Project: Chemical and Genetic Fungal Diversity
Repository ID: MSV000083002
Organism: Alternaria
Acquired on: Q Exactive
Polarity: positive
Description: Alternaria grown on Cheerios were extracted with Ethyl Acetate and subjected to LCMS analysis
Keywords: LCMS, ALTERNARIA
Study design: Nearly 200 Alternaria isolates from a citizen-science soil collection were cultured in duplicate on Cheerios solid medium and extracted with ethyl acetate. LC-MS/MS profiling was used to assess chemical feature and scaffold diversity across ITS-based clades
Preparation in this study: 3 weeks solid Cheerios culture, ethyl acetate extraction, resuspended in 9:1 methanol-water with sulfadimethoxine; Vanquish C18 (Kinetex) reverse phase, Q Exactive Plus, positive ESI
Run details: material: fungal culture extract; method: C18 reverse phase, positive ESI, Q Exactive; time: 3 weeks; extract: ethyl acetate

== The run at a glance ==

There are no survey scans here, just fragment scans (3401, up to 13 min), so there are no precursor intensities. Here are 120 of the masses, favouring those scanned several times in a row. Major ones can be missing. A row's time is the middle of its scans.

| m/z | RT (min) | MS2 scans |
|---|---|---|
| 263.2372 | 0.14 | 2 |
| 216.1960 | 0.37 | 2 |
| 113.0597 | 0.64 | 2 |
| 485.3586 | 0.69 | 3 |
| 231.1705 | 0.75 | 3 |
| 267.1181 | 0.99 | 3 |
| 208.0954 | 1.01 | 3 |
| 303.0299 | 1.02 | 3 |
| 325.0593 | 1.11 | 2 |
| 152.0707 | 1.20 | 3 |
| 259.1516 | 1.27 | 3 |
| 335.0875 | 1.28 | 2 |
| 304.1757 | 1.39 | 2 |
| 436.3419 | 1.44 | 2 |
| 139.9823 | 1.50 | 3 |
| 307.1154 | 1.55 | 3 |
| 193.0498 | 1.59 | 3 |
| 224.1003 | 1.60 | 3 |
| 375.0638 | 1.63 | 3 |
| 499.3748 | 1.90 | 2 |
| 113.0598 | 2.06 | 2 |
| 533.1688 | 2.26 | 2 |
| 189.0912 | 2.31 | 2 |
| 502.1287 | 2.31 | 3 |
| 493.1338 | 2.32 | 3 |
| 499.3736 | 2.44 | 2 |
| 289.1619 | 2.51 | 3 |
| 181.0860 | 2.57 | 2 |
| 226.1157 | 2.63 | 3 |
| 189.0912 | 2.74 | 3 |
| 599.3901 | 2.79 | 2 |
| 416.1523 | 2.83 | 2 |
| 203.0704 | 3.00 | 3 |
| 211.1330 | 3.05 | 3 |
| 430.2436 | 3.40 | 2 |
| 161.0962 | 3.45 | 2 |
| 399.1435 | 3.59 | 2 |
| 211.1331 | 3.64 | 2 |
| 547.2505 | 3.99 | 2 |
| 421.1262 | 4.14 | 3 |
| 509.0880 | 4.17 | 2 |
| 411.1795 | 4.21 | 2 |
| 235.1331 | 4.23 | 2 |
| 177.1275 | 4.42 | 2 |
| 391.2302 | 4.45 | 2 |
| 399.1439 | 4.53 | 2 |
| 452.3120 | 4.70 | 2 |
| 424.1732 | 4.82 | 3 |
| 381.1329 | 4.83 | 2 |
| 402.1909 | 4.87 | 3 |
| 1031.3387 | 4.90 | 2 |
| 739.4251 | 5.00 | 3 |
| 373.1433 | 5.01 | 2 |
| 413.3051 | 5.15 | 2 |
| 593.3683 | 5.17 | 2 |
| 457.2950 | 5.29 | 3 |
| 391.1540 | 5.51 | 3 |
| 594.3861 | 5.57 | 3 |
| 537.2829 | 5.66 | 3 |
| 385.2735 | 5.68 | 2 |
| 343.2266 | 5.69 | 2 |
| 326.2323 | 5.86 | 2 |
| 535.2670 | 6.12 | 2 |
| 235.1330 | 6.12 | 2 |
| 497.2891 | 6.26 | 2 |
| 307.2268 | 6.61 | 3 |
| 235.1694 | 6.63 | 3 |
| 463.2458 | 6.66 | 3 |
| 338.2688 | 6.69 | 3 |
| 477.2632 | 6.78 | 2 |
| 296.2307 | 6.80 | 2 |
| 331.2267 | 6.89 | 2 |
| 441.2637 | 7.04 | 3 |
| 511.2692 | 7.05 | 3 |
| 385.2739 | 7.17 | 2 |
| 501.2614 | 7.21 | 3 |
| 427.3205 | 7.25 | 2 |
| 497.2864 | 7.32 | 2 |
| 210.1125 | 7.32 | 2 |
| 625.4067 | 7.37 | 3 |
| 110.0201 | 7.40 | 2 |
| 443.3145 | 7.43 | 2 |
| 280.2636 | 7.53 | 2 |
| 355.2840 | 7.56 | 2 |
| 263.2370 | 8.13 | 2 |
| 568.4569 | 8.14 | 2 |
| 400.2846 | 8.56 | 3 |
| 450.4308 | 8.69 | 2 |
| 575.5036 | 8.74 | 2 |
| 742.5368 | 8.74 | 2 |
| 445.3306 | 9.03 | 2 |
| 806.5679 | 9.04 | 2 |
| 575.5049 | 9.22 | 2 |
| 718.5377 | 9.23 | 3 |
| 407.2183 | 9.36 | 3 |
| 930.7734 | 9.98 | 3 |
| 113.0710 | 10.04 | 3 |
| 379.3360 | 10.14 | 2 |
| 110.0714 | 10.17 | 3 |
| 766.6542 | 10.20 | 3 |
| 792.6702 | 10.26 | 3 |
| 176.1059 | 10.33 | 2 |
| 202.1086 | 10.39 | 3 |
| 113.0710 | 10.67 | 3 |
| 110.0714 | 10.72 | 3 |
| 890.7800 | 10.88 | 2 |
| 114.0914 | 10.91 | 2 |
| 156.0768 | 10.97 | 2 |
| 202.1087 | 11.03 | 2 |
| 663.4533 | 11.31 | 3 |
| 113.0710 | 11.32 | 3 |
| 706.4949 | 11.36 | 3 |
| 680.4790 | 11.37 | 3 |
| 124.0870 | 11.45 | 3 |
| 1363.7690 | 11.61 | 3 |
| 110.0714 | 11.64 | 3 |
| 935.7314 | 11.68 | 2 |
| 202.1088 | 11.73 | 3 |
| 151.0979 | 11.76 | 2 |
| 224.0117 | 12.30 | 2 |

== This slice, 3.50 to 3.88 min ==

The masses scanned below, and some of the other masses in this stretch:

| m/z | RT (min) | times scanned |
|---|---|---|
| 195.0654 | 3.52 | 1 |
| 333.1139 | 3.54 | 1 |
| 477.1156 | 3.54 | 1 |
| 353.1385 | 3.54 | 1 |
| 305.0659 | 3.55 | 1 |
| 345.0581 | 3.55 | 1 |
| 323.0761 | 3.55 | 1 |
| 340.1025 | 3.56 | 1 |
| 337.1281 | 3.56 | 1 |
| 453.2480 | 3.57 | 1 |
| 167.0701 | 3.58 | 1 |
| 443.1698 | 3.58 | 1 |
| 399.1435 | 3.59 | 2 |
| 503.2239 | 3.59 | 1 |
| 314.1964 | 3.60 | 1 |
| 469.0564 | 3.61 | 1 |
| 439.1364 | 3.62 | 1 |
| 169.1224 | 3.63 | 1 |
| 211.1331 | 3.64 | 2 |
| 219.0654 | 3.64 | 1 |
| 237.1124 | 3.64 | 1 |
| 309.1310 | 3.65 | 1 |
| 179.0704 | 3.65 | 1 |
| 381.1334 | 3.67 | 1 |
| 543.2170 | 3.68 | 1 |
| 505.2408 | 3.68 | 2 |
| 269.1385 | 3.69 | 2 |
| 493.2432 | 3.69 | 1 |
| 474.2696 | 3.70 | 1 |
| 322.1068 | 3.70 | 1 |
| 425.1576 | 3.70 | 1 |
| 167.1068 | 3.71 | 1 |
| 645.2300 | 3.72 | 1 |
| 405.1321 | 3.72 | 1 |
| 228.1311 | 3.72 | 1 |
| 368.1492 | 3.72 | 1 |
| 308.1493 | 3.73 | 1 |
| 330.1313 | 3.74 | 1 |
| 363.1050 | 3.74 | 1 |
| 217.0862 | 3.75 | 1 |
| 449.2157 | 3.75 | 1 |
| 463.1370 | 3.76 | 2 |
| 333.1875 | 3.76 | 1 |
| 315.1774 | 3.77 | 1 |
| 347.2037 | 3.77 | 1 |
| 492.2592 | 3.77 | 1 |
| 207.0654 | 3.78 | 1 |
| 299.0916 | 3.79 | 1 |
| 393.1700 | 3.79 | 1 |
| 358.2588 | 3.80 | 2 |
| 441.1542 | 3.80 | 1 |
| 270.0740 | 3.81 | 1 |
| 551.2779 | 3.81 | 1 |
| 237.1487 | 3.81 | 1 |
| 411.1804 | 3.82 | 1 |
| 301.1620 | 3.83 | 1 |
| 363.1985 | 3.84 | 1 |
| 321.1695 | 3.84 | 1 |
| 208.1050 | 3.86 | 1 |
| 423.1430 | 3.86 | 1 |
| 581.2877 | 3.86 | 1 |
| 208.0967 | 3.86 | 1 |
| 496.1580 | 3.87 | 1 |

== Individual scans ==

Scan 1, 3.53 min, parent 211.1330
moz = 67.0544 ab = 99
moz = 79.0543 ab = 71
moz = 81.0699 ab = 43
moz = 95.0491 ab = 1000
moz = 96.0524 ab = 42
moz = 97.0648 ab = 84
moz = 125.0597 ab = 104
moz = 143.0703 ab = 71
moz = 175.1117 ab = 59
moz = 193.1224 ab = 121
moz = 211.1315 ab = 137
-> The ion is C12H19O3+.
Assigned peaks: 67.0544: C5H7+; 79.0543: C6H7+; 81.0699: C6H9+; 95.0491: C6H7O+; 97.0648: C6H9O+; 125.0597: C7H9O2+ (loss of C5H10O); 143.0703: C7H11O3+ (loss of C5H8); 175.1117: C12H15O+ (loss of 2 H2O); 193.1224: C12H17O2+ (loss of H2O); 211.1315: C12H19O3+ (precursor)

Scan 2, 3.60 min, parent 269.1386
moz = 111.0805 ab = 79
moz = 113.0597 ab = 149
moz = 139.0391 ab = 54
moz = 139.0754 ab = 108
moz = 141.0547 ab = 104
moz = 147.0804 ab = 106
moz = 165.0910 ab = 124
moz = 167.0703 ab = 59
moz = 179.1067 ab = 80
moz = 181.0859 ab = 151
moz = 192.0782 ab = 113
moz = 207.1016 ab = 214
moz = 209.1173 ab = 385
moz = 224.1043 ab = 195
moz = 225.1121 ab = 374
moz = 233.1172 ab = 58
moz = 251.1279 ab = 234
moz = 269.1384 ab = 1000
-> The ion is C14H21O5+. Possibly formed in the source.
Assigned peaks: 111.0805: C7H11O+; 113.0597: C6H9O2+; 139.0391: C7H7O3+; 139.0754: C8H11O2+; 141.0547: C7H9O3+; 147.0804: C10H11O+; 165.0910: C10H13O2+; 167.0703: C9H11O3+; 179.1067: C11H15O2+ (loss of C3H6O3); 181.0859: C10H13O3+ (loss of C4H8O2); 192.0782: C11H12O3+•; 207.1016: C12H15O3+ (loss of C2H6O2); 209.1173: C12H17O3+ (loss of C2H4O2); 224.1043: C12H16O4+•; 225.1121: C12H17O4+ (loss of C2H4O); 233.1172: C14H17O3+ (loss of 2 H2O); 251.1279: C14H19O4+ (loss of H2O); 269.1384: C14H21O5+ (precursor)

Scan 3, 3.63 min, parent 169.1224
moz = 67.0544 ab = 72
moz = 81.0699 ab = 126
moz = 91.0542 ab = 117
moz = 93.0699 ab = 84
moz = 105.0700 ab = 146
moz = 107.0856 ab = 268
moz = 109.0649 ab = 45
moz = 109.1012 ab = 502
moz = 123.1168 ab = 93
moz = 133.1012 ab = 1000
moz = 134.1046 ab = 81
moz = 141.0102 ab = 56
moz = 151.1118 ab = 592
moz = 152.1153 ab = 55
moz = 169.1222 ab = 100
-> The ion is C10H17O2+. Class: Lactones.
Assigned peaks: 67.0544: C5H7+; 81.0699: C6H9+ (loss of C4H8O2); 91.0542: C7H7+; 93.0699: C7H9+ (loss of C3H8O2); 105.0700: C8H9+; 107.0856: C8H11+ (loss of C2H6O2); 109.0649: C7H9O+ (loss of C3H8O); 109.1012: C8H13+ (loss of C2H4O2); 123.1168: C9H15+ (loss of CH2O2); 133.1012: C10H13+ (loss of 2 H2O); 151.1118: C10H15O+ (loss of H2O); 169.1222: C10H17O2+ (precursor)

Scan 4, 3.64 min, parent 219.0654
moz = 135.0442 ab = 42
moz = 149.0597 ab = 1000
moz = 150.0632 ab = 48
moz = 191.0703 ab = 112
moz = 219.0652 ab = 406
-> The ion is C12H11O4+.
Assigned peaks: 135.0442: C8H7O2+ (loss of C4H4O2); 149.0597: C9H9O2+ (loss of C3H2O2); 191.0703: C11H11O3+ (loss of CO); 219.0652: C12H11O4+ (precursor)

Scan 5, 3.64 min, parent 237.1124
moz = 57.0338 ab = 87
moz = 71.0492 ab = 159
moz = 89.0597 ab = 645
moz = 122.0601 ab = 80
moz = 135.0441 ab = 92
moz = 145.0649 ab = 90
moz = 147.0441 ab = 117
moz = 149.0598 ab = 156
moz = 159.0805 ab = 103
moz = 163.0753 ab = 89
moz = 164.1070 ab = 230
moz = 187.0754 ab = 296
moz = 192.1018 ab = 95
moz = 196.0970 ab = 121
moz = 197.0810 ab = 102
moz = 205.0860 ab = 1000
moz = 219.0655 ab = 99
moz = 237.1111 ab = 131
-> Likely formula C13H16O4 ([M+H]+, ion C13H17O4+).
Assigned peaks: 57.0338: C3H5O+; 71.0492: C4H7O+; 89.0597: C4H9O2+; 135.0441: C8H7O2+; 145.0649: C10H9O+ (loss of C3H8O3); 147.0441: C9H7O2+ (loss of C4H10O2); 149.0598: C9H9O2+ (loss of C4H8O2); 159.0805: C11H11O+ (loss of C2H6O3); 163.0753: C10H11O2+ (loss of C3H6O2); 187.0754: C12H11O2+; 197.0810: C10H13O4+ (loss of C3H4); 205.0860: C12H13O3+ (loss of CH4O); 237.1111: C13H17O4+ (precursor)

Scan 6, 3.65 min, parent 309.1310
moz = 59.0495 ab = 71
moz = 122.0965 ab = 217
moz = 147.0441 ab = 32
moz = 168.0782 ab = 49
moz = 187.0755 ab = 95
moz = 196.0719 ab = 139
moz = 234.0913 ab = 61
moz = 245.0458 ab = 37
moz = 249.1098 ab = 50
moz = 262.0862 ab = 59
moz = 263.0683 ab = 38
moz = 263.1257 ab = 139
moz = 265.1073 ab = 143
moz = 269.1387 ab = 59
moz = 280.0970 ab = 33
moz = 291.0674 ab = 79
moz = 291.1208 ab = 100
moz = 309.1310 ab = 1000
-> Tentative composition C14H22NaO6+.

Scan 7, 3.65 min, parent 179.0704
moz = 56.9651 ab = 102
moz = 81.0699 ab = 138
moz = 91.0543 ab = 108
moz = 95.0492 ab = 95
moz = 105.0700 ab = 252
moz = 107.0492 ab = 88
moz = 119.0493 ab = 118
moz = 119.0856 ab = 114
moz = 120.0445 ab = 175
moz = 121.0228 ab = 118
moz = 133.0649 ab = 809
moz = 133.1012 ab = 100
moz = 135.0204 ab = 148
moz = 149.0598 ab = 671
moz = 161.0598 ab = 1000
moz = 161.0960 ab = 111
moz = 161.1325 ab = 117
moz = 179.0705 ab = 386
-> Likely formula C10H10O3 ([M+H]+, ion C10H11O3+).
Assigned peaks: 81.0699: C6H9+ (loss of C4H2O3); 91.0543: C7H7+ (loss of C3H4O3); 95.0492: C6H7O+ (loss of C4H4O2); 105.0700: C8H9+ (loss of C2H2O3); 107.0492: C7H7O+ (loss of C3H4O2); 119.0493: C8H7O+ (loss of C2H4O2); 133.0649: C9H9O+ (loss of CH2O2); 149.0598: C9H9O2+ (loss of CH2O); 161.0598: C10H9O2+ (loss of H2O); 179.0705: C10H11O3+ (precursor)

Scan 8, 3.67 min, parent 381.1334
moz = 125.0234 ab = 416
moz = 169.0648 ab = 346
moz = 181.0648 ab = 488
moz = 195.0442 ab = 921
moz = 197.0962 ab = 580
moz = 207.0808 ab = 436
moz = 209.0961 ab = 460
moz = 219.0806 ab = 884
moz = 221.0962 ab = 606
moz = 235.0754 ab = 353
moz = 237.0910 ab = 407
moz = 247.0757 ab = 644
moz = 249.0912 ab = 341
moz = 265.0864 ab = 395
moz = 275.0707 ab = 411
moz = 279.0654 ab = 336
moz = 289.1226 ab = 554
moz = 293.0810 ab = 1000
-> Tentative composition C22H21O6+.
Assigned peaks: 125.0234: C6H5O3+; 169.0648: C12H9O+; 181.0648: C13H9O+; 195.0442: C13H7O2+; 197.0962: C14H13O+; 207.0808: C15H11O+; 209.0961: C15H13O+; 219.0806: C16H11O+; 221.0962: C16H13O+; 235.0754: C16H11O2+; 237.0910: C16H13O2+; 247.0757: C17H11O2+; 249.0912: C17H13O2+; 265.0864: C17H13O3+; 275.0707: C18H11O3+; 279.0654: C17H11O4+; 289.1226: C20H17O2+ (loss of C2H4O4); 293.0810: C18H13O4+ (loss of C4H8O2)

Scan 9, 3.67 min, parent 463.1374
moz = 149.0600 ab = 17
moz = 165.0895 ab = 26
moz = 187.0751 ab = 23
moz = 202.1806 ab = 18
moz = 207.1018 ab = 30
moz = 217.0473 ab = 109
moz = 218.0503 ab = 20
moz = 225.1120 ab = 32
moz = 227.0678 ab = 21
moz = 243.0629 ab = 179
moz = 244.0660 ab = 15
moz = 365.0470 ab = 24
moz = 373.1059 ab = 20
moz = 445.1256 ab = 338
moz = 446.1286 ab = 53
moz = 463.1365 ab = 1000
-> Tentative composition C24H24NaO8+. This scan alone may not settle the call.
Assigned peaks: 149.0600: C9H9O2+; 165.0895: C8H14NaO2+; 187.0751: C12H11O2+; 207.1018: C12H15O3+; 217.0473: C10H10NaO4+; 225.1120: C12H17O4+; 227.0678: C12H12NaO3+; 243.0629: C12H12NaO4+; 373.1059: C21H18NaO5+ (loss of C3H6O3); 445.1256: C24H22NaO7+ (loss of H2O); 463.1365: C24H24NaO8+ (precursor)

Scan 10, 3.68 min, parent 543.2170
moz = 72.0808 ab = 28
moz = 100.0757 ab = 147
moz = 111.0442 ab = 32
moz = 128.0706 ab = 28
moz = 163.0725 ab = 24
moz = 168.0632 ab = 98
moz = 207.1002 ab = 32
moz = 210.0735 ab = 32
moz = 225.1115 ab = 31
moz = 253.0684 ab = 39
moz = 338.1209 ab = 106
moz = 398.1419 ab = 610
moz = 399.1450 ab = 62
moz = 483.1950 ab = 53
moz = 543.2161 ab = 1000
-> Tentative composition C22H36N2NaO12+. Another ion of the same compound would help confirm this.
Assigned peaks: 72.0808: C4H10N+; 100.0757: C5H10NO+; 111.0442: C6H7O2+; 128.0706: C6H10NO2+; 163.0725: C8H12NaO2+; 168.0632: C6H11NNaO3+; 207.1002: C10H16NaO3+; 210.0735: C8H13NNaO4+; 225.1115: C12H17O4+; 253.0684: C10H14NaO6+; 338.1209: C14H21NNaO7+; 398.1419: C16H25NNaO9+; 483.1950: C20H32N2NaO10+ (loss of C2H4O2); 543.2161: C22H36N2NaO12+ (precursor)

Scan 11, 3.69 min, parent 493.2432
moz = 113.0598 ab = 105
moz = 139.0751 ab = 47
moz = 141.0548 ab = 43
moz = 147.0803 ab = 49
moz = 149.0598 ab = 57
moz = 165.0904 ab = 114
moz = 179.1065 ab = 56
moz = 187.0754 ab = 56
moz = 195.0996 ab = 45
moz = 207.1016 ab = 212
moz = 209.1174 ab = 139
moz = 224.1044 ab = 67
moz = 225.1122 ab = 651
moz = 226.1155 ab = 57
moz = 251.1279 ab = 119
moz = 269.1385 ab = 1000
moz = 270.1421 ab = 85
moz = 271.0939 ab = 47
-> Tentative composition C26H37O9+.
Assigned peaks: 113.0598: C6H9O2+; 139.0751: C8H11O2+; 141.0548: C7H9O3+; 147.0803: C10H11O+; 149.0598: C9H9O2+; 165.0904: C10H13O2+; 179.1065: C11H15O2+; 187.0754: C12H11O2+; 207.1016: C12H15O3+; 209.1174: C12H17O3+; 225.1122: C12H17O4+; 251.1279: C14H19O4+; 269.1385: C14H21O5+

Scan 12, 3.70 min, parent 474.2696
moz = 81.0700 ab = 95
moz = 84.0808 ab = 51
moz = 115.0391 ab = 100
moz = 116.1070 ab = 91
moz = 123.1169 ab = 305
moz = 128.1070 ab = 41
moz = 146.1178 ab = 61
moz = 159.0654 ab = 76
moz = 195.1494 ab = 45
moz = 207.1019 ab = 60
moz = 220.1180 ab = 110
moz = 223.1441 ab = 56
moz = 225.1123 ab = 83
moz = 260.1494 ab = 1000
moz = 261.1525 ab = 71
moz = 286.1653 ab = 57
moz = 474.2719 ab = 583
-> Likely formula C23H39NO9 ([M+H]+, ion C23H40NO9+). Class: Carboxylic acids and derivatives.
Possible structures for C23H39NO9 [M+H]+ (probability): COC(=O)CCC(=O)OCCOCCN1C(C)(C)CC(OC(=O)CCC(=O)OC)CC1(C)C (in silico), p=0.22; none of these, p=0.78
Assigned peaks: 81.0700: C6H9+; 84.0808: C5H10N+; 115.0391: C5H7O3+; 116.1070: C6H14NO+; 123.1169: C9H15+; 128.1070: C7H14NO+; 146.1178: C7H16NO2+; 159.0654: C7H11O4+; 207.1019: C12H15O3+; 220.1180: C9H18NO5+; 225.1123: C12H17O4+; 260.1494: C12H22NO5+; 286.1653: C14H24NO5+; 474.2719: C23H40NO9+ (precursor)

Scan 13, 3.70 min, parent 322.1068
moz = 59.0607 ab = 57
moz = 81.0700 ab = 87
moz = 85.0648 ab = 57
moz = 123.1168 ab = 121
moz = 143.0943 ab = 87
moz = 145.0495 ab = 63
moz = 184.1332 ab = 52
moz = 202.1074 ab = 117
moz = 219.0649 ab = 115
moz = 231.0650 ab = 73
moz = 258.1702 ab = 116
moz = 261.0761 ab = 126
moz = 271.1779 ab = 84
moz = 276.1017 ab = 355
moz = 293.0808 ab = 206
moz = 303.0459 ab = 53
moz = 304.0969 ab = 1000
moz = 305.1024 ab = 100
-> Tentative composition C19H16NO4+.
Assigned peaks: 81.0700: C6H9+; 85.0648: C5H9O+; 145.0495: C6H9O4+; 219.0649: C12H11O4+; 231.0650: C13H11O4+ (loss of C6H5N); 276.1017: C18H14NO2+ (loss of CH2O2); 293.0808: C18H13O4+ (loss of CH3N); 304.0969: C19H14NO3+ (loss of H2O)

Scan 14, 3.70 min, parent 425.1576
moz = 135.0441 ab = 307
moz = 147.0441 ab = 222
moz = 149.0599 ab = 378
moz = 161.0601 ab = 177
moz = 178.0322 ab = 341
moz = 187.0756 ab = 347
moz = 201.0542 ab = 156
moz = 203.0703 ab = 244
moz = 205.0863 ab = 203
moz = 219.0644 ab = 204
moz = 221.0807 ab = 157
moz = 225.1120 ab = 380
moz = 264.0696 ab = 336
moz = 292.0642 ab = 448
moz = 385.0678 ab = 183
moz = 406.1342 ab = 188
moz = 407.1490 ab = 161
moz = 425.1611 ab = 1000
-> No confident match or formula.

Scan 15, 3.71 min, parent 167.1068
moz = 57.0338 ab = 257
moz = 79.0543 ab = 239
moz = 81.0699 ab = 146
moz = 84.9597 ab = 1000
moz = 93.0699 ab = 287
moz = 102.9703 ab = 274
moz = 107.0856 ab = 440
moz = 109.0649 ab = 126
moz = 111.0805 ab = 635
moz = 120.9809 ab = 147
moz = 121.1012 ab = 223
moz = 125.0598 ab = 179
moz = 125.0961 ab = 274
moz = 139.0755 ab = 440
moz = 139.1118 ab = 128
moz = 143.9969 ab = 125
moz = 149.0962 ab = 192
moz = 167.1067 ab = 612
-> Likely formula C10H14O2 ([M+H]+, ion C10H15O2+).
Assigned peaks: 57.0338: C3H5O+; 79.0543: C6H7+ (loss of C4H8O2); 81.0699: C6H9+ (loss of C4H6O2); 93.0699: C7H9+ (loss of C3H6O2); 107.0856: C8H11+ (loss of C2H4O2); 109.0649: C7H9O+ (loss of C3H6O); 111.0805: C7H11O+ (loss of C3H4O); 121.1012: C9H13+ (loss of CH2O2); 125.0598: C7H9O2+ (loss of C3H6); 125.0961: C8H13O+ (loss of C2H2O); 139.0755: C8H11O2+ (loss of C2H4); 139.1118: C9H15O+ (loss of CO); 149.0962: C10H13O+ (loss of H2O); 167.1067: C10H15O2+ (precursor)

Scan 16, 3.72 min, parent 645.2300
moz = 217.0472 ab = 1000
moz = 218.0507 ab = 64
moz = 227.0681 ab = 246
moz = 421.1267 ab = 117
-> Unknown.

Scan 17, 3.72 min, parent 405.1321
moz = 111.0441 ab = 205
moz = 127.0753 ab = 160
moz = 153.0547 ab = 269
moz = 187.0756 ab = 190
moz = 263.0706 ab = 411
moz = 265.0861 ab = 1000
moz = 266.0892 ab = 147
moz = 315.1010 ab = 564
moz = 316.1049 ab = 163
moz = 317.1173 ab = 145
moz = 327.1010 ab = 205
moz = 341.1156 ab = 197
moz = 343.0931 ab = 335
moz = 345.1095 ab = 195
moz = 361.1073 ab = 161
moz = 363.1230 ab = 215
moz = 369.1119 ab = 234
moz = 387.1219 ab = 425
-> Likely metal adduct ion.

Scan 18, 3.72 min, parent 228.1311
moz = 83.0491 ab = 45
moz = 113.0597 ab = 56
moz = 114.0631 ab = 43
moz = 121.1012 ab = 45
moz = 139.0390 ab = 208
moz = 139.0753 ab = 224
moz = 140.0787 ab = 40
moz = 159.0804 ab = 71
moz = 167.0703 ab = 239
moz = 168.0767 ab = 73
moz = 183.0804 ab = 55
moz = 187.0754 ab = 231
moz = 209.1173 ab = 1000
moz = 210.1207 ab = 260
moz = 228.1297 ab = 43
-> Likely formula C12H18O4 ([M+H]+, ion C12H19O4+). What was isolated is the M+1 isotope of that ion.

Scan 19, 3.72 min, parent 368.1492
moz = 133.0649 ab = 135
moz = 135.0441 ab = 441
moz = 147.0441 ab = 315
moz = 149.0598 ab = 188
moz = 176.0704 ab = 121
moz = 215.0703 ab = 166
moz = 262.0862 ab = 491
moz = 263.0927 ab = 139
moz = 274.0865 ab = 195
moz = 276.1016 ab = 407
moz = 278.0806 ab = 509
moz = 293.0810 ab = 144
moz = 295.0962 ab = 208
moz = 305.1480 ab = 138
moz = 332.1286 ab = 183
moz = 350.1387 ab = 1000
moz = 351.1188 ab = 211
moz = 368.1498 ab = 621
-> Likely formula C21H21NO5 ([M+H]+, ion C21H22NO5+).
Assigned peaks: 133.0649: C9H9O+; 135.0441: C8H7O2+; 147.0441: C9H7O2+; 149.0598: C9H9O2+; 176.0704: C10H10NO2+; 215.0703: C13H11O3+; 262.0862: C17H12NO2+; 274.0865: C18H12NO2+; 276.1016: C18H14NO2+ (loss of C3H8O3); 278.0806: C17H12NO3+ (loss of C4H10O2); 293.0810: C18H13O4+ (loss of C3H9NO); 295.0962: C18H15O4+ (loss of C3H7NO); 332.1286: C21H18NO3+ (loss of 2 H2O); 350.1387: C21H20NO4+ (loss of H2O); 368.1498: C21H22NO5+ (precursor)

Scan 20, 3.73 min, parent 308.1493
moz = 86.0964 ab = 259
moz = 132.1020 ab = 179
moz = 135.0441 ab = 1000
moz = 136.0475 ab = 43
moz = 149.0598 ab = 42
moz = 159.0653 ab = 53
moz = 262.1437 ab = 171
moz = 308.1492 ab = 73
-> Likely formula C16H21NO5 ([M+H]+, ion C16H22NO5+). Class: Carboxylic acids and derivatives.
Assigned peaks: 86.0964: C5H12N+; 132.1020: C6H14NO2+; 135.0441: C8H7O2+; 149.0598: C9H9O2+; 159.0653: C7H11O4+; 262.1437: C15H20NO3+ (loss of CH2O2); 308.1492: C16H22NO5+ (precursor)

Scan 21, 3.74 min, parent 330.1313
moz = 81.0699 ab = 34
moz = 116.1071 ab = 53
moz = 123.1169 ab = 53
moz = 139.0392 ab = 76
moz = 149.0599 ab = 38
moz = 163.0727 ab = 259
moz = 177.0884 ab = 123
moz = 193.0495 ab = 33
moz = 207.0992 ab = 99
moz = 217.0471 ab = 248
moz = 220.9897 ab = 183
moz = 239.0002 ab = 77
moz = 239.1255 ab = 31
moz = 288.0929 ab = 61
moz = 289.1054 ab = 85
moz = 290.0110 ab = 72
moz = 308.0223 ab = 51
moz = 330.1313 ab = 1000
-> Elutes with scan 20, and the two masses fit one molecule, C16H21NO5, as [M+H]+ there and [M+Na]+ here. That would make the ion C16H21NNaO5+.
Assigned peaks: 81.0699: C6H9+; 116.1071: C6H14NO+; 123.1169: C9H15+; 139.0392: C7H7O3+; 149.0599: C9H9O2+; 163.0727: C8H12NaO2+; 177.0884: C9H14NaO2+; 193.0495: C10H9O4+; 207.0992: C10H16NaO3+; 217.0471: C10H10NaO4+; 289.1054: C14H18NaO5+ (loss of C2H3N); 330.1313: C16H21NNaO5+ (precursor)

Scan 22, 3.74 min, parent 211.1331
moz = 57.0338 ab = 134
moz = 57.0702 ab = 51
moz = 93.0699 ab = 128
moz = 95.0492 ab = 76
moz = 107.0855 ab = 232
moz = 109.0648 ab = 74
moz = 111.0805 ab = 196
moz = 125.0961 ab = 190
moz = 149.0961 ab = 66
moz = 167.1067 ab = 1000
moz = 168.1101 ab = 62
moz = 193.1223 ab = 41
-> The ion is C12H19O3+.
Assigned peaks: 57.0338: C3H5O+; 57.0702: C4H9+; 93.0699: C7H9+; 95.0492: C6H7O+; 107.0855: C8H11+; 109.0648: C7H9O+; 111.0805: C7H11O+; 125.0961: C8H13O+ (loss of C4H6O2); 149.0961: C10H13O+ (loss of C2H6O2); 167.1067: C10H15O2+ (loss of C2H4O); 193.1223: C12H17O2+ (loss of H2O)

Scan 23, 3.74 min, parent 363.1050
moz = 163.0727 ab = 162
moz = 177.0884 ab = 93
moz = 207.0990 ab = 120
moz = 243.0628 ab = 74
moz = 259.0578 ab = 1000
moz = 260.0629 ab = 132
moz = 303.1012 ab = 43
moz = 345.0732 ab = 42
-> Tentative composition C16H20NaO8+.
Assigned peaks: 163.0727: C8H12NaO2+; 177.0884: C9H14NaO2+; 207.0990: C10H16NaO3+; 243.0628: C12H12NaO4+; 259.0578: C12H12NaO5+

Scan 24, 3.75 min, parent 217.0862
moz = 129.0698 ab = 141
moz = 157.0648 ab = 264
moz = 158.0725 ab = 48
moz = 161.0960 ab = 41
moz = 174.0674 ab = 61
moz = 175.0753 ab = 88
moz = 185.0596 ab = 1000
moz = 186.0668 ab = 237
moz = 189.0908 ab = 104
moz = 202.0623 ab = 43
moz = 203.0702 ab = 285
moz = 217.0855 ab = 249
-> The ion is C13H13O3+.
Assigned peaks: 129.0698: C10H9+ (loss of C3H4O3); 157.0648: C11H9O+ (loss of C2H4O2); 161.0960: C11H13O+ (loss of C2O2); 175.0753: C11H11O2+ (loss of C2H2O); 185.0596: C12H9O2+ (loss of CH4O); 186.0668: C12H10O2+•; 189.0908: C12H13O2+ (loss of CO); 203.0702: C12H11O3+ (loss of CH2); 217.0855: C13H13O3+ (precursor)

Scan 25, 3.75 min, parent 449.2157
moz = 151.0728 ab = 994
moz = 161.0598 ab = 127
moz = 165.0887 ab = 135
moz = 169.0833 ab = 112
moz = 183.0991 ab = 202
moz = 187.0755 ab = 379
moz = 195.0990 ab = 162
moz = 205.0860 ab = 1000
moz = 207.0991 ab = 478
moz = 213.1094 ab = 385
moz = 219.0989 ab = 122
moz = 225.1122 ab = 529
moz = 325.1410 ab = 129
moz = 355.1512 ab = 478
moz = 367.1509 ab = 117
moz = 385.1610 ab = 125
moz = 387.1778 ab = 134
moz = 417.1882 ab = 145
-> Tentative composition C24H33O8+. This scan alone may not settle the call.

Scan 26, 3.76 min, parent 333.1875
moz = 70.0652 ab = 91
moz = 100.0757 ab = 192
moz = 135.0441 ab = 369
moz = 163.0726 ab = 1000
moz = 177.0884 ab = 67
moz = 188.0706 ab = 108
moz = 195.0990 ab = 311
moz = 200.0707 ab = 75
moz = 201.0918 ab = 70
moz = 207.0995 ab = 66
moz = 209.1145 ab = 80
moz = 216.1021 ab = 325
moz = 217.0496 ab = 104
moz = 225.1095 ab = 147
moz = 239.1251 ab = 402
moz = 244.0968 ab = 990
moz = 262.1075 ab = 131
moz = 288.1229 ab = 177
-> The ion is C12H25N6O5+. This scan alone may not settle the call.

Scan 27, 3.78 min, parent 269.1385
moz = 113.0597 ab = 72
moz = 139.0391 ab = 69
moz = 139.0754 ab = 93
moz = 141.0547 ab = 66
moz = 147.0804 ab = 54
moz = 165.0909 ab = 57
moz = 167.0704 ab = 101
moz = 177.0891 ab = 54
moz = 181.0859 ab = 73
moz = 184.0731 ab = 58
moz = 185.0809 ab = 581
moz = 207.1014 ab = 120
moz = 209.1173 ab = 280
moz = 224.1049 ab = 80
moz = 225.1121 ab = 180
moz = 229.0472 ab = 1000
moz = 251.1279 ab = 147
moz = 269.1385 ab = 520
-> Likely formula C14H20O5 ([M+H]+, ion C14H21O5+).
Possible structures for C14H20O5 [M+H]+ (probability): COc1cc(C(C)(O)C=C(C)C(C)O)oc(=O)c1C, p=0.14; COc1cc(C(C)=CC(C)(O)C(C)O)oc(=O)c1C, p=0.04; none of these, p=0.82
Assigned peaks: 113.0597: C6H9O2+; 139.0391: C7H7O3+; 139.0754: C8H11O2+; 141.0547: C7H9O3+; 147.0804: C10H11O+; 165.0909: C10H13O2+; 167.0704: C9H11O3+; 181.0859: C10H13O3+ (loss of C4H8O2); 185.0809: C9H13O4+ (loss of C5H8O); 207.1014: C12H15O3+ (loss of C2H6O2); 209.1173: C12H17O3+ (loss of C2H4O2); 225.1121: C12H17O4+ (loss of C2H4O); 251.1279: C14H19O4+ (loss of H2O); 269.1385: C14H21O5+ (precursor)

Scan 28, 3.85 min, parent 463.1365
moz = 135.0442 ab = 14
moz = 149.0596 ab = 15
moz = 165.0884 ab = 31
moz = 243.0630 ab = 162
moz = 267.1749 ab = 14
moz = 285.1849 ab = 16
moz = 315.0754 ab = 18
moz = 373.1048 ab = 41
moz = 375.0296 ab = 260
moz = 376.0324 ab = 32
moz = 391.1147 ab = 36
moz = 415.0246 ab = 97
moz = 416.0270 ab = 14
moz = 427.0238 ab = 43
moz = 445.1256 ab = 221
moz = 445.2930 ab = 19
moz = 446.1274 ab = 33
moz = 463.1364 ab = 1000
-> Tentative composition C24H24NaO8+.
Assigned peaks: 135.0442: C8H7O2+; 149.0596: C9H9O2+; 165.0884: C8H14NaO2+; 243.0630: C12H12NaO4+; 373.1048: C21H18NaO5+ (loss of C3H6O3); 391.1147: C21H20NaO6+ (loss of C3H4O2); 445.1256: C24H22NaO7+ (loss of H2O); 463.1364: C24H24NaO8+ (precursor)

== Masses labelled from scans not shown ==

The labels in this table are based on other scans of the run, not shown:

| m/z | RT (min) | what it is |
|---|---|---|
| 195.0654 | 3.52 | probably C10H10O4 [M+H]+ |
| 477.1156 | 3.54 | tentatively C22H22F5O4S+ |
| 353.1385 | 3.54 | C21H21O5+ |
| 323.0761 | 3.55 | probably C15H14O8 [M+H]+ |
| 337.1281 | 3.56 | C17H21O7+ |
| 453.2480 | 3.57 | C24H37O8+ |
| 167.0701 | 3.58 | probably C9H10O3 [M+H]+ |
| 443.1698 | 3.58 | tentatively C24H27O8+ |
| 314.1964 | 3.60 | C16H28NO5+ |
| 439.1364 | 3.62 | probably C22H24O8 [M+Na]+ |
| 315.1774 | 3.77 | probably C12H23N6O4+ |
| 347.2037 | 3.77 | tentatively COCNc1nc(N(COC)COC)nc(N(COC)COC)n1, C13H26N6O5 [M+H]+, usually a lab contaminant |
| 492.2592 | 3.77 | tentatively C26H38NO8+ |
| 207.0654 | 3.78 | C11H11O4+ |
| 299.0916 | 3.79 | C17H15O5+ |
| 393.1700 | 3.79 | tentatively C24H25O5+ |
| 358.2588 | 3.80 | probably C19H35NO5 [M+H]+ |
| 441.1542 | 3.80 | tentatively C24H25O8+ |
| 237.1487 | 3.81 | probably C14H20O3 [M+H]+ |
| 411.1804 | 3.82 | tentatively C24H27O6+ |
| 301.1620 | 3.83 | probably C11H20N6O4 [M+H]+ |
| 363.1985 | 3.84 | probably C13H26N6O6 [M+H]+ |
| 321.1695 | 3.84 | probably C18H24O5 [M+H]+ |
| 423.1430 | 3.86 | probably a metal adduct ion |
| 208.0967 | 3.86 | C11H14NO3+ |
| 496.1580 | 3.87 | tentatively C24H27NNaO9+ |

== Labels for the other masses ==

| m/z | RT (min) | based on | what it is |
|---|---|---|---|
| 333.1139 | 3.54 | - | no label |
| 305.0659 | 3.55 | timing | probably [M+H-H2O]+ of the molecule that gives 323.0761 (C15H14O8) |
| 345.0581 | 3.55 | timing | probably [M+Na]+ of the molecule that gives 323.0761 (C15H14O8) |
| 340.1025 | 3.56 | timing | probably [M+NH4]+ of the molecule that gives 323.0761 (C15H14O8) |
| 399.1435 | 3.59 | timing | probably [M+H-H2O]+ of the molecule that gives 439.1364 (C22H24O8) |
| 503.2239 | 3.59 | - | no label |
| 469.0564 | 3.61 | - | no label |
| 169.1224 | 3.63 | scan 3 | C10H17O2+ |
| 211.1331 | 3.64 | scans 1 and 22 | C12H19O3+ |
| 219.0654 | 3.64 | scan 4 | C12H11O4+ |
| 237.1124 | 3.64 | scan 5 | probably C13H16O4 [M+H]+ |
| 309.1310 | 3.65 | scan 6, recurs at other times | tentatively C14H22NaO6+ (perhaps background, or a peak's tail) |
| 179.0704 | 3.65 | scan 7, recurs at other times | probably C10H10O3 [M+H]+ (perhaps background, or a peak's tail) |
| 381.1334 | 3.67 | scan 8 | tentatively C22H21O6+ |
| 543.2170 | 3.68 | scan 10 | tentatively C22H36N2NaO12+ |
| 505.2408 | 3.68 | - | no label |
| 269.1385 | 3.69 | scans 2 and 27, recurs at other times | probably C14H20O5 [M+H]+ (perhaps background, or a peak's tail) |
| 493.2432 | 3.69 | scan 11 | tentatively C26H37O9+ |
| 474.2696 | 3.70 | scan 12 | probably C23H39NO9 [M+H]+ |
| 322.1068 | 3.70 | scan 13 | tentatively C19H16NO4+ |
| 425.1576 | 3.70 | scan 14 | no label |
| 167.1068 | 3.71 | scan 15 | probably C10H14O2 [M+H]+ |
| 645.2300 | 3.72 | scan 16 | no label |
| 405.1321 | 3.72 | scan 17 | probably a metal adduct ion |
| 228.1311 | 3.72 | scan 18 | perhaps an isotope peak of C12H19O4+ |
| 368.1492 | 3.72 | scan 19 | probably C21H21NO5 [M+H]+ |
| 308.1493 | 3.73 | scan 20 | probably C16H21NO5 [M+H]+ |
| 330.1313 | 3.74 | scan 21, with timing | probably [M+Na]+ of the molecule that gives 308.1493 (C16H21NO5) |
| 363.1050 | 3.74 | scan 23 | tentatively C16H20NaO8+ |
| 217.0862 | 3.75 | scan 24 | C13H13O3+ |
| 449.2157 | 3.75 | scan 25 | tentatively C24H33O8+ |
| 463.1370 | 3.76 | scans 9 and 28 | tentatively C24H24NaO8+ |
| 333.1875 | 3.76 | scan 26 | probably C12H25N6O5+ |
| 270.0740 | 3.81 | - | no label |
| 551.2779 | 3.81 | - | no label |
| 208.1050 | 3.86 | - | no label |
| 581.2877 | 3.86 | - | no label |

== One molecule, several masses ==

- At 3.55 min, 4 masses probably come from one molecule, C15H14O8: 323.0761 [M+H]+, 345.0581 [M+Na]+, 340.1025 [M+NH4]+ and 305.0659 [M+H-H2O]+.
- At 3.62 min, 2 masses probably come from one molecule, C22H24O8: 439.1364 [M+Na]+ and 399.1435 [M+H-H2O]+.
- At 3.73 min, 2 masses probably come from one molecule, C16H21NO5: 308.1493 [M+H]+ and 330.1313 [M+Na]+.